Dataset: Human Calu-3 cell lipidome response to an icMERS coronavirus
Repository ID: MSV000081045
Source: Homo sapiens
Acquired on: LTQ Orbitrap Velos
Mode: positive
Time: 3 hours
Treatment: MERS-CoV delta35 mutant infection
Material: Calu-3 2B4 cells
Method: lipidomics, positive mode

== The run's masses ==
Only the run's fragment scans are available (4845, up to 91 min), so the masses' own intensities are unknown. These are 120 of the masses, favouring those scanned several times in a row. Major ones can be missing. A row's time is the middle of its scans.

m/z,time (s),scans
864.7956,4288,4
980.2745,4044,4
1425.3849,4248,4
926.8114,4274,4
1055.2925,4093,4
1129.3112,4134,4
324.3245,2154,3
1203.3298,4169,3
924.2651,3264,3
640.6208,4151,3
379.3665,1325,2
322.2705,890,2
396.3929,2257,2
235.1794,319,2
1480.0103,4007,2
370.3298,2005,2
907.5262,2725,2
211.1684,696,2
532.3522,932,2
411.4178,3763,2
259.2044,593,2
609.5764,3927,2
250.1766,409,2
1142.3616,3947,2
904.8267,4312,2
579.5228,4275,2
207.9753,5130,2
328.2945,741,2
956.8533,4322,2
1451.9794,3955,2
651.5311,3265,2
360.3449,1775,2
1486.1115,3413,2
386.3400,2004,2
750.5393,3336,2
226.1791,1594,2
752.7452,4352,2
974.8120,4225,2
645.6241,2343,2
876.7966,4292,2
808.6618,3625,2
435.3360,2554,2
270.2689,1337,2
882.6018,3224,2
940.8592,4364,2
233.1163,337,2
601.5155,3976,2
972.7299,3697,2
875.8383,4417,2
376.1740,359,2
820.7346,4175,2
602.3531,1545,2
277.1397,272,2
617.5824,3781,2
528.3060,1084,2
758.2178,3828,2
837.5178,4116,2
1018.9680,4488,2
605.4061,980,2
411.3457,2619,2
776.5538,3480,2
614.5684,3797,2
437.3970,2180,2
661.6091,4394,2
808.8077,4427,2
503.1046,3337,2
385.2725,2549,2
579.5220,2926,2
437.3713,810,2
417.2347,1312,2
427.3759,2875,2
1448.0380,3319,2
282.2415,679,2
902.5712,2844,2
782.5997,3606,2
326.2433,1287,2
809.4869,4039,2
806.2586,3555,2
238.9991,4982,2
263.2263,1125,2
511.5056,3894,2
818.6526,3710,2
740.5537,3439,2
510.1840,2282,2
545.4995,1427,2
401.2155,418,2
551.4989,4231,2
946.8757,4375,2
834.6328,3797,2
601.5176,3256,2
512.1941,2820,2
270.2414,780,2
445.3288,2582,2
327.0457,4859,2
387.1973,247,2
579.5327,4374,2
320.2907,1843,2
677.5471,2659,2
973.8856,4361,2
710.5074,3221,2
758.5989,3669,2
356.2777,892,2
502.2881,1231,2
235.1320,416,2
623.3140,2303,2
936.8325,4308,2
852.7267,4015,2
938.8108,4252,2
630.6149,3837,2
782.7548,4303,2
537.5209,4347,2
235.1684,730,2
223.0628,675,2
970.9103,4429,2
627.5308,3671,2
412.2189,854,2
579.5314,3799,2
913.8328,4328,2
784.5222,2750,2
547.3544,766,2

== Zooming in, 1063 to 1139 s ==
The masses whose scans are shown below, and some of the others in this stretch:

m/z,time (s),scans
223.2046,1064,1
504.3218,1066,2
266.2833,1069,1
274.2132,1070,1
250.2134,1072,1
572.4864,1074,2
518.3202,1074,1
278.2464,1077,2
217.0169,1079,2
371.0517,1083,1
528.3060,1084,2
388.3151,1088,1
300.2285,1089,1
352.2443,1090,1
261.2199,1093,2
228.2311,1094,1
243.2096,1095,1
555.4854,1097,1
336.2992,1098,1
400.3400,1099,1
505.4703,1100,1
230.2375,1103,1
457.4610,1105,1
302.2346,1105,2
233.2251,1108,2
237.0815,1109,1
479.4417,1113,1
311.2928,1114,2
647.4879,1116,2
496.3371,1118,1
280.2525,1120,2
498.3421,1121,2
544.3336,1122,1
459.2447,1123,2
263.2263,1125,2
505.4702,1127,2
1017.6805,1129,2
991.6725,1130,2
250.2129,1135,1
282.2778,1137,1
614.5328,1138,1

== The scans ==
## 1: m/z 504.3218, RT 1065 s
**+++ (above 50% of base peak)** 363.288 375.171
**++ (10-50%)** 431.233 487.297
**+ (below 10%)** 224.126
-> Ion formula probably C29H47NO4P+. This scan alone may not settle the call. Confidence 0.70.
Assigned peaks:
- 487.297 C29H44O4P+ (loss of NH3)
- 431.233 C25H36O4P+ (loss of C4H11N)
- 375.171 C21H28O4P+

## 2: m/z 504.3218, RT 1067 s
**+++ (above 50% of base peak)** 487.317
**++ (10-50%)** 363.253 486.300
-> Ion formula probably C29H47NO4P+. This scan alone may not settle the call.

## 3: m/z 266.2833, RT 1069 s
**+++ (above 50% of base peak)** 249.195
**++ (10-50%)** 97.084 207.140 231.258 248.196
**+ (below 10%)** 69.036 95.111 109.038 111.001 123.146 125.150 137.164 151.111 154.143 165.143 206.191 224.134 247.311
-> Ion formula probably C18H36N+. This scan alone may not settle the call. Some main peaks are unassigned, so the spectrum may be mixed.

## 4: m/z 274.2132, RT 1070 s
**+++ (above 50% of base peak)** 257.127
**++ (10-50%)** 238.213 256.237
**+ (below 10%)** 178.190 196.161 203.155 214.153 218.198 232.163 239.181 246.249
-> Ion formula probably C16H29NNaO+. This ion alone may not settle the call. Some main peaks are unassigned, so the spectrum may be mixed.

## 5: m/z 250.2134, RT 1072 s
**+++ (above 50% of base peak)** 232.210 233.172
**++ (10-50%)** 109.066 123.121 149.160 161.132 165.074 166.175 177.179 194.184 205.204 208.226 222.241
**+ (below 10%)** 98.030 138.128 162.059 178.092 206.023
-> Unassigned.

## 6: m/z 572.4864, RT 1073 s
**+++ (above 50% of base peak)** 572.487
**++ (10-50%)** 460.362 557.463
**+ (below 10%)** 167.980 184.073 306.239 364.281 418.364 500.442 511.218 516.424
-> Ion formula probably C33H66NO6+. This scan alone may not settle the call. Confidence 0.69.
Assigned peaks:
- 572.487 C33H66NO6+ (precursor)
- 516.424 C29H58NO6+ (loss of C4H8)
- 460.362 C25H50NO6+

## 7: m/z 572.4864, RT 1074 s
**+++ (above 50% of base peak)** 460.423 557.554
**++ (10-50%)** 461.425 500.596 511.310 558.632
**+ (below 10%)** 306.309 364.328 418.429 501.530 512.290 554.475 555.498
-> Ion formula probably C33H66NO6+. This scan alone may not settle the call. Some main peaks are unassigned, so the spectrum may be mixed.

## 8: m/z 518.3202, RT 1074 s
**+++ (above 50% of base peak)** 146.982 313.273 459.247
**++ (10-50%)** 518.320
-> A weak lead: LPC 16:0, C24H50NO7P, [M+Na]+. Confidence 0.64.
Assigned peaks:
- 518.320 C24H50NNaO7P+ (precursor)
- 459.247 C21H41NaO7P+ (loss of C3H9N)
- 313.273 C19H37O3+
- 146.982 C2H5NaO4P+

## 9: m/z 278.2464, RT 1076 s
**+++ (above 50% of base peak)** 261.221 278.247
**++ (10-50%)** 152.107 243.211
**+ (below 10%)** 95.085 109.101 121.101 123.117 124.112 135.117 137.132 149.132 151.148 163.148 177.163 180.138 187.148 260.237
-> A weak lead: FA 18:3 amide, C18H31NO, [M+H]+. Confidence 0.70.
Assigned peaks:
- 278.247 C18H32NO+ (precursor)
- 261.221 C18H29O+ (loss of NH3)
- 260.237 C18H30N+ (loss of H2O)
- 243.211 C18H27+ (loss of H2O + NH3)
- 180.138 C11H18NO+ (loss of C7H14)
- 177.163 C13H21+
- 163.148 C12H19+
- 152.107 C9H14NO+
- 151.148 C11H19+
- 149.132 C11H17+
- 137.132 C10H17+
- 135.117 C10H15+
- 124.112 C8H14N+
- 123.117 C9H15+
- 121.101 C9H13+
- 109.101 C8H13+
- 95.085 C7H11+

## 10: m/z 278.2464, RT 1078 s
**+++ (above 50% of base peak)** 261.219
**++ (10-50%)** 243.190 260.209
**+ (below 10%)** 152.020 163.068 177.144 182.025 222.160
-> The ion is C18H32NO+. This scan alone may not settle the call.

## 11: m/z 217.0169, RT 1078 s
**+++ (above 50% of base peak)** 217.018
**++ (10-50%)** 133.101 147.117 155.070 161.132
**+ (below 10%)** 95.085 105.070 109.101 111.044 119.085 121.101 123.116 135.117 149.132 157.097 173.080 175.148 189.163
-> Low-mass fragments fit 111.044 C6H7O2+.

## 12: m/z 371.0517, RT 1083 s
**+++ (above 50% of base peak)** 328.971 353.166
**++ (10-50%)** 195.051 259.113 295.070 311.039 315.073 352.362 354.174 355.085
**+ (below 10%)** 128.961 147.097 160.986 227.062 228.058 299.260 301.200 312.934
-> Reads as metal adduct ion. This scan alone may not settle the call. Confidence 0.71.

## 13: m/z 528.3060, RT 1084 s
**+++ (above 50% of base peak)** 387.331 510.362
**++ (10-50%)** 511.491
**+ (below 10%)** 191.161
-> The ion is C27H47NO7P+. This scan alone may not settle the call. Some main peaks are unassigned, so the spectrum may be mixed.

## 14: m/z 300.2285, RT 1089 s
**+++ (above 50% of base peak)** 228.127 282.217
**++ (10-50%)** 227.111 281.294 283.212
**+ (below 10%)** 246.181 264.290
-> The ion is C18H31NNaO+. This ion alone may not settle the call.

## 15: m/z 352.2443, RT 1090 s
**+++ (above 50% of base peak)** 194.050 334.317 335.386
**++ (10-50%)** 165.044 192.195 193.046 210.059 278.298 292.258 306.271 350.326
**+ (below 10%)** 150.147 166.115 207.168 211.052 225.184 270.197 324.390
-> Ion formula probably C18H35NNaO4+. This scan alone may not settle the call. Some main peaks are unassigned, so the spectrum may be mixed.

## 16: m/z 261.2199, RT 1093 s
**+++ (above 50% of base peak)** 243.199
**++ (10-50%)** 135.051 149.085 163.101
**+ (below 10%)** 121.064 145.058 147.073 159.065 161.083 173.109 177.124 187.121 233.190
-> Ion formula probably C18H29O+. This scan alone may not settle the call. Some main peaks are unassigned, so the spectrum may be mixed.

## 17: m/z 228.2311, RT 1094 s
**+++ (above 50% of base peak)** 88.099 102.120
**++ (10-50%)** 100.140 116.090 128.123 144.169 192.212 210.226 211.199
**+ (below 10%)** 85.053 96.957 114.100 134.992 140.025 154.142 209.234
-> Ion formula probably C14H30NO+. This scan alone may not settle the call. Some main peaks are unassigned, so the spectrum may be mixed.

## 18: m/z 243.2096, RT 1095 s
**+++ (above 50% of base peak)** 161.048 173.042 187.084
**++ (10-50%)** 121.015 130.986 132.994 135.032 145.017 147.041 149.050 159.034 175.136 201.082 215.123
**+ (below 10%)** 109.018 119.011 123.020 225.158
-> Ion formula probably C18H27+. This ion alone may not settle the call. Some main peaks are unassigned, so the spectrum may be mixed.

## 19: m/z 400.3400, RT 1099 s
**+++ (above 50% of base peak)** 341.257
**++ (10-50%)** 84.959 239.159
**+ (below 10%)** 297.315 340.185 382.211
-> The ion is C23H46NO4+.

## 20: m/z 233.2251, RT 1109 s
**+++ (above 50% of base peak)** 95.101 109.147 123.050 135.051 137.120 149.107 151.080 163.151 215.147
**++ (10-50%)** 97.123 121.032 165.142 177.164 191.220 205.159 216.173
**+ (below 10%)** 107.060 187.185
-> The ion is C17H29+. This scan alone may not settle the call. Some main peaks are unassigned, so the spectrum may be mixed.

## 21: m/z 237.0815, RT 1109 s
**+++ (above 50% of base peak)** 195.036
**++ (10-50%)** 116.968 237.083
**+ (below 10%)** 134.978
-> Reads as inorganic or metal-containing ion. Confidence 0.93.

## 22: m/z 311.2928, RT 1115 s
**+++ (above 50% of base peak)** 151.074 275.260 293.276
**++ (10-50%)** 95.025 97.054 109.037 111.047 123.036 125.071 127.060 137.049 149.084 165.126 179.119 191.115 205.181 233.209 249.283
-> Ion formula probably C20H39O2+. Some main peaks are unassigned, so the spectrum may be mixed.

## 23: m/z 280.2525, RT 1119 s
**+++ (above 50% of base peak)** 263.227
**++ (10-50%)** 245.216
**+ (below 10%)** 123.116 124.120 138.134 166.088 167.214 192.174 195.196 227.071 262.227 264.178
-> Mass differences fit NH3 to 263.227, H2O + NH3 to 245.216.

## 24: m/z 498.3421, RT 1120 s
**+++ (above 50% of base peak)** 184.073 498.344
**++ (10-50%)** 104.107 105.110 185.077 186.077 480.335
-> Ion formula probably C24H51NO7P+. The selected precursor is its M+2 isotope peak. Confidence 0.61.

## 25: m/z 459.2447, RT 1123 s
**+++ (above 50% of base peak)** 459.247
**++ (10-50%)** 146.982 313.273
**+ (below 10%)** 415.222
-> [M+Na]+ of C21H41O7P; a weak lead is C=COP(=O)(O)OCC(O)COC(=O)CCCCCCCCCCCCCCC or something close to it. Confidence 0.51. Class: Glycerophospholipids.
Structure candidates for C21H41O7P [M+Na]+, most likely first:
- C=COP(=O)(O)OCC(O)COC(=O)CCCCCCCCCCCCCCC: 25%
- CCCCCCCCCCCCCCCC(=O)OCC(O)COP1(=O)OCCO1 (in silico): 10%
- none of these: 65%
Assigned peaks:
- 459.247 C21H41NaO7P+ (precursor)
- 415.222 C19H37NaO6P+ (loss of C2H4O)
- 313.273 C19H37O3+
- 146.982 C2H5NaO4P+

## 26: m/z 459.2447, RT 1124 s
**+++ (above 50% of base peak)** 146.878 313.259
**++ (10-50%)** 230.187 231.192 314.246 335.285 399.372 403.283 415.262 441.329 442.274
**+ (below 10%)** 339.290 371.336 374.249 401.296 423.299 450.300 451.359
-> Ion formula probably C21H41NaO7P+. This scan alone may not settle the call.

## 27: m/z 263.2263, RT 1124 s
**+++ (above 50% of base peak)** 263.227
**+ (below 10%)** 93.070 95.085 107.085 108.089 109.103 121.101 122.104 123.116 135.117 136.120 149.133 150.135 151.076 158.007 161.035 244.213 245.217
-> Mass differences fit H2O to 245.217.

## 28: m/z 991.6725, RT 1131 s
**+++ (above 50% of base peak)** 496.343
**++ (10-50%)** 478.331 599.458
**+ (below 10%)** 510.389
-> The ion is C48H101N2O14P2+. This scan alone may not settle the call. Confidence 0.95.
Assigned peaks:
- 599.458 C31H69O6P2+
- 478.331 C31H44NO3+

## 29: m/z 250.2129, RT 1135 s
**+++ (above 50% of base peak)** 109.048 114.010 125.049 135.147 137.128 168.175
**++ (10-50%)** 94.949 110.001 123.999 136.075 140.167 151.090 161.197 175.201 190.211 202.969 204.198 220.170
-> Low-mass fragments fit 168.175 C11H22N+.

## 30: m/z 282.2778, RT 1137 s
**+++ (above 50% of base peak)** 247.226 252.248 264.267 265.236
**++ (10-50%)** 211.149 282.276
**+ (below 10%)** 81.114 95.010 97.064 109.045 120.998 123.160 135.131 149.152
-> Ion formula probably C18H36NO+. Some main peaks are unassigned, so the spectrum may be mixed.

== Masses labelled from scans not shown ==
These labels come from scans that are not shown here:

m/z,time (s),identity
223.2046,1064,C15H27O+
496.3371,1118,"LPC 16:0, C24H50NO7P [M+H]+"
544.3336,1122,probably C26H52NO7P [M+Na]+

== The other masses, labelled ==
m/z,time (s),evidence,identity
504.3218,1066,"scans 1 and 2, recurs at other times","tentatively C29H47NO4P+ (perhaps background, or a peak's tail)"
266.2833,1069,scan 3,tentatively C18H36N+ (the spectrum may be mixed)
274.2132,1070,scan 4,tentatively C16H29NNaO+ (the spectrum may be mixed)
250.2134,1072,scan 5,not assigned
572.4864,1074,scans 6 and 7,tentatively C33H66NO6+
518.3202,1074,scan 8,"tentatively LPC 16:0, C24H50NO7P [M+Na]+"
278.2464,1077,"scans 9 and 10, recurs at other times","tentatively FA 18:3 amide, C18H31NO [M+H]+ (perhaps background, or a peak's tail)"
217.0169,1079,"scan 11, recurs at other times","not assigned (perhaps background, or a peak's tail)"
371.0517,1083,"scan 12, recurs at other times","probably a metal adduct ion (perhaps background, or a peak's tail)"
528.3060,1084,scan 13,probably C27H47NO7P+ (the spectrum may be mixed)
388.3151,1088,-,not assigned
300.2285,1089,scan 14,probably C18H31NNaO+
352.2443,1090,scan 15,tentatively C18H35NNaO4+ (the spectrum may be mixed)
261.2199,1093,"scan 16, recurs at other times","tentatively C18H29O+ (the spectrum may be mixed) (perhaps background, or a peak's tail)"
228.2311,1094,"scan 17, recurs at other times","tentatively C14H30NO+ (the spectrum may be mixed) (perhaps background, or a peak's tail)"
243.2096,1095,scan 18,tentatively C18H27+ (the spectrum may be mixed)
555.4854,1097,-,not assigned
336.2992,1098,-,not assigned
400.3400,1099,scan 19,probably C23H46NO4+
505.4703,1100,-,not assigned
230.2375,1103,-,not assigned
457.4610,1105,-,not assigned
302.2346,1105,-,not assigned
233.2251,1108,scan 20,probably C17H29+ (the spectrum may be mixed)
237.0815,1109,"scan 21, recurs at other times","probably an inorganic or metal-containing ion (perhaps background, or a peak's tail)"
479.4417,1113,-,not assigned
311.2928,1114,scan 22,tentatively C20H39O2+ (the spectrum may be mixed)
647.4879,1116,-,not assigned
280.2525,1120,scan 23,not assigned
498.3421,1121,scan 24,perhaps an isotope peak of C24H51NO7P+
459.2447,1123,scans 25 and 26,"tentatively C=COP(=O)(O)OCC(O)COC(=O)CCCCCCCCCCCCCCC or an isomer, C21H41O7P [M+Na]+"
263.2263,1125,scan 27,not assigned
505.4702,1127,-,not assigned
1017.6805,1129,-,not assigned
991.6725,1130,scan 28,probably C48H101N2O14P2+
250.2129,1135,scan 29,not assigned
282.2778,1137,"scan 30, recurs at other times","tentatively C18H36NO+ (the spectrum may be mixed) (perhaps background, or a peak's tail)"
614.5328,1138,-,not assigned